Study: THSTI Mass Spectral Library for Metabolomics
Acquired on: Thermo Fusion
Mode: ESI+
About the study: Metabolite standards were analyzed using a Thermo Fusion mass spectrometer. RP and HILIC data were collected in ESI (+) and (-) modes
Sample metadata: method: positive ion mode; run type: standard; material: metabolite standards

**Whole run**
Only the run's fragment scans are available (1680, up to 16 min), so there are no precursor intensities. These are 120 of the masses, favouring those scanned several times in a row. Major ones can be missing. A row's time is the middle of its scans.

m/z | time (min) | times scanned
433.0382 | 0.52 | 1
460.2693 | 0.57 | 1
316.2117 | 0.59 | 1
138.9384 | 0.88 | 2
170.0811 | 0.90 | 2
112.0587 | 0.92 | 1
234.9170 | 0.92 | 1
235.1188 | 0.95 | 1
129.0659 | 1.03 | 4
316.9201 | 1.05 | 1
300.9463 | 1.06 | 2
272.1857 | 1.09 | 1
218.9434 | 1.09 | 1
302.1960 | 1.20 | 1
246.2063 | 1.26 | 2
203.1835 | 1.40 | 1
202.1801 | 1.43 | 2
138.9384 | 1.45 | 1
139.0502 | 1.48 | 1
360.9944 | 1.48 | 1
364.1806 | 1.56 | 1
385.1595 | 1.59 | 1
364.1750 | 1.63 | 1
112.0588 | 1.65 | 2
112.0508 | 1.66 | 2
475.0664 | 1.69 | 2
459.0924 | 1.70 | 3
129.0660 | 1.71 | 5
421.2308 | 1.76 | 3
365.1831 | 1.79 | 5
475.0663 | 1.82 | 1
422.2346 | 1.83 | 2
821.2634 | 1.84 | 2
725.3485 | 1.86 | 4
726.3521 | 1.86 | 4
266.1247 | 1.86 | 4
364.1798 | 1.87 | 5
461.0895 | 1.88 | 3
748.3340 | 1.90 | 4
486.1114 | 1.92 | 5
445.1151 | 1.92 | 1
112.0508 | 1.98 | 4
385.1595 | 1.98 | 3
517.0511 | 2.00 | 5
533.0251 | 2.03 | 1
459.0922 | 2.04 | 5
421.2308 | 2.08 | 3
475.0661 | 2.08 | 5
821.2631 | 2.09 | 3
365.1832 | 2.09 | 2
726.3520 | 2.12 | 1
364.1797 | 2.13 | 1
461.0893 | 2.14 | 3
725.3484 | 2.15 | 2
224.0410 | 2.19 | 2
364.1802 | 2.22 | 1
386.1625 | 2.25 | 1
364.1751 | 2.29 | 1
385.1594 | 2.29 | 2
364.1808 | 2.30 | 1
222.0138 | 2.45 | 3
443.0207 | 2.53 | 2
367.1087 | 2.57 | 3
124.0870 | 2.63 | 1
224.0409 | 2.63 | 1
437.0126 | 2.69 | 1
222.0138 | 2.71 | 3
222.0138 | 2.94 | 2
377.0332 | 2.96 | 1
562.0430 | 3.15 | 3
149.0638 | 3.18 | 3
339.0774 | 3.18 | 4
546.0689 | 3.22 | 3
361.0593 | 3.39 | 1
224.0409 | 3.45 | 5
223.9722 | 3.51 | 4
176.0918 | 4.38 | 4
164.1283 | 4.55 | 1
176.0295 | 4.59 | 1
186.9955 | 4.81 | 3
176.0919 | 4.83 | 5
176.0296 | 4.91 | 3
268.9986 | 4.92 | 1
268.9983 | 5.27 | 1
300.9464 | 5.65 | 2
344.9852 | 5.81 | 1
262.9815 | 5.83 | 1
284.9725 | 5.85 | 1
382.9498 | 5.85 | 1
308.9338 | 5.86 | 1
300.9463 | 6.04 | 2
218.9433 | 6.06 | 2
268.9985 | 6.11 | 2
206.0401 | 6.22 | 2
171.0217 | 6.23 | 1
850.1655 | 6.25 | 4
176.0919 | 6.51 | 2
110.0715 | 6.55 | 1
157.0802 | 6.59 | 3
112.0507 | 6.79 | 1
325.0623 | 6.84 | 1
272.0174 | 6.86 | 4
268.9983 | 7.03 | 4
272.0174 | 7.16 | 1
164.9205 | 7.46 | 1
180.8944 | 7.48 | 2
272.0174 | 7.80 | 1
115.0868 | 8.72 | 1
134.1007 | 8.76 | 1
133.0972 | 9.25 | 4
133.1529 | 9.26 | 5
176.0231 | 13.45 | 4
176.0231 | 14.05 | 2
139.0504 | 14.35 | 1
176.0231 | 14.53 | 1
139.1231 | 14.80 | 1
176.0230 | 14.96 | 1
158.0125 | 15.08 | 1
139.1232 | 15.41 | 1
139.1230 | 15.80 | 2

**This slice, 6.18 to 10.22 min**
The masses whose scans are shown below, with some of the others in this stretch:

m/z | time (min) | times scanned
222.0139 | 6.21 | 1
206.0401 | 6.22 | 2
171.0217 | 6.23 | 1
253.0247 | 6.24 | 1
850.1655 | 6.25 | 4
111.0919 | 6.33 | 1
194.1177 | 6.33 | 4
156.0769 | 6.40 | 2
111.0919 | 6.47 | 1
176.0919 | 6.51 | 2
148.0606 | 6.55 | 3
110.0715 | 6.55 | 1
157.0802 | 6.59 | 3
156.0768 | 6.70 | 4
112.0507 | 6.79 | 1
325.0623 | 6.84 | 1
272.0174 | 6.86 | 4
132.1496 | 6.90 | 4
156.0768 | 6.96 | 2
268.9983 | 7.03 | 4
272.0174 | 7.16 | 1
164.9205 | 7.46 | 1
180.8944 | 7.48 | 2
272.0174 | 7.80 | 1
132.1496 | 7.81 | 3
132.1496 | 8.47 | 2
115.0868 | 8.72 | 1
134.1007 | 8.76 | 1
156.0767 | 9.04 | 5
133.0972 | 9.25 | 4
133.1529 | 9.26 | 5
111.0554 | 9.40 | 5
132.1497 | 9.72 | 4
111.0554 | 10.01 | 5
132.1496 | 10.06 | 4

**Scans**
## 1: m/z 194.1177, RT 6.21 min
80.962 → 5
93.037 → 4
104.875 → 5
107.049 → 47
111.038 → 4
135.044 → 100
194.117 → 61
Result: Composition C11H16NO2+; not identified further.
Peak assignments:
- 194.117 = precursor
- 135.044 = C8H7O2+ loss of C3H9N
- 107.049 = C7H7O+ loss of C4H9NO

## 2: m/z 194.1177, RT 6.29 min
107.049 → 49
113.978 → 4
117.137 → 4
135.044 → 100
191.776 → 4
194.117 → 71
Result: Composition C11H16NO2+; not identified further.
Peak assignments:
- 194.117 = precursor
- 135.044 = C8H7O2+ loss of C3H9N
- 107.049 = C7H7O+ loss of C4H9NO

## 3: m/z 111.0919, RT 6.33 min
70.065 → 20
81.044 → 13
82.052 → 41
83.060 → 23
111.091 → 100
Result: Composition C6H11N2+; not identified further.
Peak assignments:
- 111.091 = precursor
- 83.060 = C4H7N2+ loss of C2H4
- 81.044 = C4H5N2+ loss of C2H6
- 70.065 = C4H8N+ loss of C2H3N

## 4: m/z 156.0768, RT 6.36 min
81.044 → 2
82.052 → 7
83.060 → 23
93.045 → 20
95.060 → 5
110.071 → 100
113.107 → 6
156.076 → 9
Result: histidine, C6H9N3O2, [M+H]+, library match (level 2). SMILES NC(Cc1cnc[nH]1)C(=O)O.
Peak assignments:
- 156.076 = precursor
- 110.071 = C5H8N3+ histidine immonium
- 95.060 = C5H7N2+ loss of CH3NO2
- 93.045 = C5H5N2+ loss of CH5NO2
- 83.060 = C4H7N2+ from *Cc1cnc[nH]1

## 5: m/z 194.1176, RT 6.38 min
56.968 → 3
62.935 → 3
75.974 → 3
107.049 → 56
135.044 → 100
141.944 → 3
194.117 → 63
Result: Composition C11H16NO2+; not identified further.
Peak assignments:
- 194.117 = precursor
- 135.044 = C8H7O2+ loss of C3H9N
- 107.049 = C7H7O+ loss of C4H9NO

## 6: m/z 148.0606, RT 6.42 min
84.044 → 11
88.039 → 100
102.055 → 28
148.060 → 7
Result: Ion C5H10NO4+, likely [M+H]+ of C5H9NO4; structure open.
Peak assignments:
- 148.060 = precursor
- 102.055 = C4H8NO2+ loss of CH2O2
- 88.039 = C3H6NO2+ loss of C2H4O2
- 84.044 = C4H6NO+ loss of CH2O2 + H2O
Possible structures for C5H9NO4 [M+H]+ (probability):
- glutamic acid, NC(CCC(=O)O)C(=O)O: 0.50
- CC(N)(CC(=O)O)C(=O)O: 0.08
- 3-Aminopentanedioic acid, NC(CC(=O)O)CC(=O)O: 0.07
- N-methyl-d-aspartic acid, CNC(CC(=O)O)C(=O)O: 0.03
- none of these: 0.32

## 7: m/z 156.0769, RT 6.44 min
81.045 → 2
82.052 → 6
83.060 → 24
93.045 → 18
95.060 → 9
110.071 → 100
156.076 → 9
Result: C6H9N3O2, seen as [M+H]+. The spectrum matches histidine, NC(Cc1cnc[nH]1)C(=O)O (MSI level 2).
Peak assignments:
- 156.076 = precursor
- 110.071 = C5H8N3+ histidine immonium
- 95.060 = C5H7N2+ loss of CH3NO2
- 93.045 = C5H5N2+ loss of CH5NO2
- 83.060 = C4H7N2+ from *Cc1cnc[nH]1

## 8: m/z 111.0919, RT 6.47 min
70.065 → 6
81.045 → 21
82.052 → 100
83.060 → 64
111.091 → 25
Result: Composition C6H11N2+; not identified further.
Peak assignments:
- 111.091 = precursor
- 83.060 = C4H7N2+ loss of C2H4
- 81.045 = C4H5N2+ loss of C2H6
- 70.065 = C4H8N+ loss of C2H3N

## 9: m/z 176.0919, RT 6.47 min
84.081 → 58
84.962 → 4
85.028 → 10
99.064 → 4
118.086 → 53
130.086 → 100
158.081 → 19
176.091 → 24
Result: Ion C7H14NO4+, likely [M+H]+ of C7H13NO4; structure open.
Peak assignments:
- 176.091 = precursor
- 158.081 = C7H12NO3+ loss of H2O
- 130.086 = C6H12NO2+ loss of CH2O2
- 118.086 = C5H12NO2+ loss of C2H2O2
- 85.028 = C4H5O2+ loss of C3H9NO2
- 84.081 = C5H10N+ loss of C2H4O4

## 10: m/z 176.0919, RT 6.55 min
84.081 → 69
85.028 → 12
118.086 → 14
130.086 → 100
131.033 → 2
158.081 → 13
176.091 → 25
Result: Ion C7H14NO4+, likely [M+H]+ of C7H13NO4; structure open.
Peak assignments:
- 176.091 = precursor
- 158.081 = C7H12NO3+ loss of H2O
- 130.086 = C6H12NO2+ loss of CH2O2
- 118.086 = C5H12NO2+ loss of C2H2O2
- 85.028 = C4H5O2+ loss of C3H9NO2
- 84.081 = C5H10N+ loss of C2H4O4
Possible structures for C7H13NO4 [M+H]+ (probability):
- 2-(dimethylamino)pentanedioic acid, CN(C)C(CCC(=O)O)C(=O)O: 0.10
- 2-(ethylamino)pentanedioic acid, CCNC(CCC(=O)O)C(=O)O: 0.03
- none of these: 0.87

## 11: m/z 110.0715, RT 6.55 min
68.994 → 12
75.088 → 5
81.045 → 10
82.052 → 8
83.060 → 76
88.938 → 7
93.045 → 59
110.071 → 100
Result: Composition C5H8N3+; not identified further. Possibly formed in the source.
Peak assignments:
- 110.071 = precursor
- 93.045 = C5H5N2+ loss of NH3
- 83.060 = C4H7N2+ loss of HCN
- 81.045 = C4H5N2+ loss of CH3N

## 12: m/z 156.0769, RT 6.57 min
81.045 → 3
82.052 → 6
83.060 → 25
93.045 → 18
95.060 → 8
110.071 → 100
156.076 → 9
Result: Neutral formula C6H9N3O2 ([M+H]+); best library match histidine, SMILES NC(Cc1cnc[nH]1)C(=O)O.
Peak assignments:
- 156.076 = precursor
- 110.071 = C5H8N3+ histidine immonium
- 95.060 = C5H7N2+ loss of CH3NO2
- 93.045 = C5H5N2+ loss of CH5NO2
- 83.060 = C4H7N2+ from *Cc1cnc[nH]1

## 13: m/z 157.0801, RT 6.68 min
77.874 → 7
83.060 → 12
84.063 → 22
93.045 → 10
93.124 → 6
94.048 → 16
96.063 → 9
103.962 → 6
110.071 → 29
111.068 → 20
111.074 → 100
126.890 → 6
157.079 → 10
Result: Composition C6H10N3O2+; not identified further. What was isolated is the M+1 isotope of that ion.

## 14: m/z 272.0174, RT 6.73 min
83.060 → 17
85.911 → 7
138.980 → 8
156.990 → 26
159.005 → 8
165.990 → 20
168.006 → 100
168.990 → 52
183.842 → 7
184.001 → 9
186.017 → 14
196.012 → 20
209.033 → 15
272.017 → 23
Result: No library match. Ranked ion formulas (unconfirmed): C7H15NO4PS2+ 0.12. Precursor loses C3H2O3 to 186.017.

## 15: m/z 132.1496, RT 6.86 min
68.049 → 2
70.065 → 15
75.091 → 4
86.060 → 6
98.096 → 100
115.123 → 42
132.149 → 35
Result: C6H17N3, seen as [M+H]+; assigned to Bis(3-aminopropyl)amine, NCCCNCCCN. Much of the strong signal is not assigned to this ion.

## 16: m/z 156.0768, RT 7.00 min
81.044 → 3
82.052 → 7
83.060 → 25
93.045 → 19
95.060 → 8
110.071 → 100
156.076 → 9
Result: Putatively histidine (C6H9N3O2, [M+H]+): c1(CC(N)C(=O)O)cnc[nH]1.
Peak assignments:
- 156.076 = precursor
- 110.071 = C5H8N3+ histidine immonium
- 95.060 = C5H7N2+ loss of CH3NO2
- 93.045 = C5H5N2+ loss of CH5NO2
- 83.060 = C4H7N2+ from *Cc1cnc[nH]1

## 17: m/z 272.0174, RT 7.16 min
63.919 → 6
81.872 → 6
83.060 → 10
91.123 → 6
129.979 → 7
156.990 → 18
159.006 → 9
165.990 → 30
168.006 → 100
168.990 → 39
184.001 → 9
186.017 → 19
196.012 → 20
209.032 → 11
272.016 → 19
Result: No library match. Ranked ion formulas (unconfirmed): C7H15NO4PS2+ 0.12. Precursor loses C3H2O3 to 186.017.

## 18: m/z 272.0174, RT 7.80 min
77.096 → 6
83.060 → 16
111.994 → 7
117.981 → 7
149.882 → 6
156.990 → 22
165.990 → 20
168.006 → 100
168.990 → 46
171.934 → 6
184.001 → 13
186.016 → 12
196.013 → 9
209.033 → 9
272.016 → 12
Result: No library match. Ranked ion formulas (unconfirmed): C7H15NO4PS2+ 0.15. Precursor loses C3H2O3 to 186.016.

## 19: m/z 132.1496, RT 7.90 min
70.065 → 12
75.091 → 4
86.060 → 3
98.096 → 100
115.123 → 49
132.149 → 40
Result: C6H17N3, seen as [M+H]+; assigned to Bis(3-aminopropyl)amine, NCCCNCCCN.

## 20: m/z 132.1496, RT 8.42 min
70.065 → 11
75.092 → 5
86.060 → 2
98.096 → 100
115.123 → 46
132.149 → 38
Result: C6H17N3, seen as [M+H]+; assigned to Bis(3-aminopropyl)amine, NCCCNCCCN. Much of the strong signal is not assigned to this ion.

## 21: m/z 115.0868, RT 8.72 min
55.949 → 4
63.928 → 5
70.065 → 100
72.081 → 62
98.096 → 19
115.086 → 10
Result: Ion C5H11N2O+, likely [M+H]+ of C5H10N2O; structure open.
Peak assignments:
- 115.086 = precursor
- 72.081 = C4H10N+ loss of HNCO
- 70.065 = C4H8N+ loss of CH3NO
Possible structures for C5H10N2O [M+H]+ (probability):
- 1,3-diazepan-2-one, O=C1NCCCCN1: 0.26
- prolinamide, NC(=O)C1CCCN1: 0.04
- none of these: 0.70

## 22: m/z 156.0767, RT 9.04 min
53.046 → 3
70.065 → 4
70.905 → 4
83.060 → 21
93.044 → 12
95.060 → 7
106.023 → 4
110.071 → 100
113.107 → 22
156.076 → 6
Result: Likely histidine, NC(Cc1c[nH]cn1)C(=O)O (C6H9N3O2, [M+H]+). Class: Carboxylic acids and derivatives.
Peak assignments:
- 156.076 = precursor
- 110.071 = C5H8N3+ histidine immonium
- 95.060 = C5H7N2+ loss of CH3NO2
- 93.044 = C5H5N2+ loss of CH5NO2
- 83.060 = C4H7N2+ from *Cc1c[nH]cn1
- 70.065 = C4H8N+ loss of C2H2N2O2
Possible structures for C6H9N3O2 [M+H]+ (probability):
- histidine, NC(Cc1c[nH]cn1)C(=O)O: 0.86
- none of these: 0.14

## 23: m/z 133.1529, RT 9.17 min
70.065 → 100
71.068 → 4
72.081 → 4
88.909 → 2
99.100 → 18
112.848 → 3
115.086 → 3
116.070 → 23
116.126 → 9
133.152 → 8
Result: Likely Bis(3-aminopropyl)amine, NCCCNCCCN (C6H17N3, [M+H]+). What was isolated is the M+1 isotope of that ion.

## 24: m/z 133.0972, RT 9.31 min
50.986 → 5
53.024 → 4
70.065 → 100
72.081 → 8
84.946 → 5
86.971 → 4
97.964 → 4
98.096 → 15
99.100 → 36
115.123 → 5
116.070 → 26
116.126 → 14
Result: Ion C5H13N2O2+, likely [M+H]+ of C5H12N2O2; structure open.
Peak assignments:
- 116.070 = C5H10NO2+ loss of NH3
- 72.081 = C4H10N+ loss of CH3NO2
- 70.065 = C4H8N+ loss of CH5NO2
Possible structures (probability):
- Ornithine, NCCCC(N)C(=O)O as [M+H]+: 0.41
- Proline, O=C(O)C1CCCN1 as [M+NH4]+: 0.05
- none of these: 0.54

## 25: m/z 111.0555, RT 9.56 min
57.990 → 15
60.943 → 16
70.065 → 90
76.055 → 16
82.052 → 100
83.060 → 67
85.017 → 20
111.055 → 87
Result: [M+H]+ of C5H6N2O; best candidate, uncertain: Imidazole-4-acetaldehyde, O=CCc1c[nH]cn1. This scan alone may not settle the call.
Peak assignments:
- 111.055 = precursor
- 83.060 = C4H7N2+ loss of CO
Possible structures for C5H6N2O [M+H]+ (probability):
- Imidazole-4-acetaldehyde, O=CCc1c[nH]cn1: 0.63
- none of these: 0.37

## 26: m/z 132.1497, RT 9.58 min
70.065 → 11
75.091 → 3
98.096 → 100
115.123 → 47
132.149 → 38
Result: C6H17N3, seen as [M+H]+; assigned to Bis(3-aminopropyl)amine, NCCCNCCCN. Much of the strong signal is not assigned to this ion.

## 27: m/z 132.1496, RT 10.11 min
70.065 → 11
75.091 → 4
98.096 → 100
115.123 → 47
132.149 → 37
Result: C6H17N3, seen as [M+H]+; assigned to Bis(3-aminopropyl)amine, NCCCNCCCN. Much of the strong signal is not assigned to this ion.

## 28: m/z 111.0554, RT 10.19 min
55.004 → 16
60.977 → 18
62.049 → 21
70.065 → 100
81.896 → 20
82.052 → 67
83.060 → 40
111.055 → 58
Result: Composition C5H7N2O+; not identified further.

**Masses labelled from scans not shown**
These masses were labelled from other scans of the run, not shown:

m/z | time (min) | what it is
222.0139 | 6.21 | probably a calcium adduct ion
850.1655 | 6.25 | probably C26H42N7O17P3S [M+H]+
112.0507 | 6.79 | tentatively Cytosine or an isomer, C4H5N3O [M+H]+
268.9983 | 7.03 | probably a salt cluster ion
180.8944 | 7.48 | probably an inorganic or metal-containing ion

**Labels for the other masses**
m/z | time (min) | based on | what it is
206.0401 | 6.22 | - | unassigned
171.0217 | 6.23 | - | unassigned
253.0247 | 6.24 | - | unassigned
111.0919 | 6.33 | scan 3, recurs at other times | C6H11N2+ (perhaps background, or a peak's tail)
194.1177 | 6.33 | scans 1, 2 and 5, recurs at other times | C11H16NO2+ (perhaps background, or a peak's tail)
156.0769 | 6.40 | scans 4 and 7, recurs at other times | putatively histidine, C6H9N3O2 [M+H]+ (perhaps background, or a peak's tail)
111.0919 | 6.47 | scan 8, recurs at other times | C6H11N2+ (perhaps background, or a peak's tail)
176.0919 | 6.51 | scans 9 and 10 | probably C7H13NO4 [M+H]+
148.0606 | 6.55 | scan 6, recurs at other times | probably C5H9NO4 [M+H]+ (perhaps background, or a peak's tail)
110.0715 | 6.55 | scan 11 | C5H8N3+
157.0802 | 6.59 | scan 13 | perhaps an isotope peak of C6H10N3O2+
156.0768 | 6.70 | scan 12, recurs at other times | putatively histidine, C6H9N3O2 [M+H]+ (perhaps background, or a peak's tail)
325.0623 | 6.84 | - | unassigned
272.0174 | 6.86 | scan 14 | unassigned
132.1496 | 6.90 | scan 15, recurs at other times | likely Bis(3-aminopropyl)amine, C6H17N3 [M+H]+ (the spectrum may be mixed), usually a lab contaminant (perhaps background, or a peak's tail)
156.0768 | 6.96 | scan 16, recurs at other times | putatively histidine, C6H9N3O2 [M+H]+ (perhaps background, or a peak's tail)
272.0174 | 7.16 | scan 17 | unassigned
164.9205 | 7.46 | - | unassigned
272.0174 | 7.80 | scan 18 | unassigned
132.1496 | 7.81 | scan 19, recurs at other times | likely Bis(3-aminopropyl)amine, C6H17N3 [M+H]+, usually a lab contaminant (perhaps background, or a peak's tail)
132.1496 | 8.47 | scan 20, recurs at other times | likely Bis(3-aminopropyl)amine, C6H17N3 [M+H]+ (the spectrum may be mixed), usually a lab contaminant (perhaps background, or a peak's tail)
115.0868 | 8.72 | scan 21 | probably C5H10N2O [M+H]+
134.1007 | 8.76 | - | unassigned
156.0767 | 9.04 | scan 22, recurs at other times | likely histidine, C6H9N3O2 [M+H]+ (perhaps background, or a peak's tail)
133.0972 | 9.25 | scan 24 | probably C5H12N2O2 [M+H]+
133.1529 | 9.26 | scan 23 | perhaps an isotope peak of C6H18N3+
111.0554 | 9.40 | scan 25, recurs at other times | tentatively Imidazole-4-acetaldehyde, C5H6N2O [M+H]+ (perhaps background, or a peak's tail)
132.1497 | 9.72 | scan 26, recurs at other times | likely Bis(3-aminopropyl)amine, C6H17N3 [M+H]+ (the spectrum may be mixed), usually a lab contaminant (perhaps background, or a peak's tail)
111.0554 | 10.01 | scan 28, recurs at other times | probably C5H7N2O+ (perhaps background, or a peak's tail)
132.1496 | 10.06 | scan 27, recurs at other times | likely Bis(3-aminopropyl)amine, C6H17N3 [M+H]+ (the spectrum may be mixed), usually a lab contaminant (perhaps background, or a peak's tail)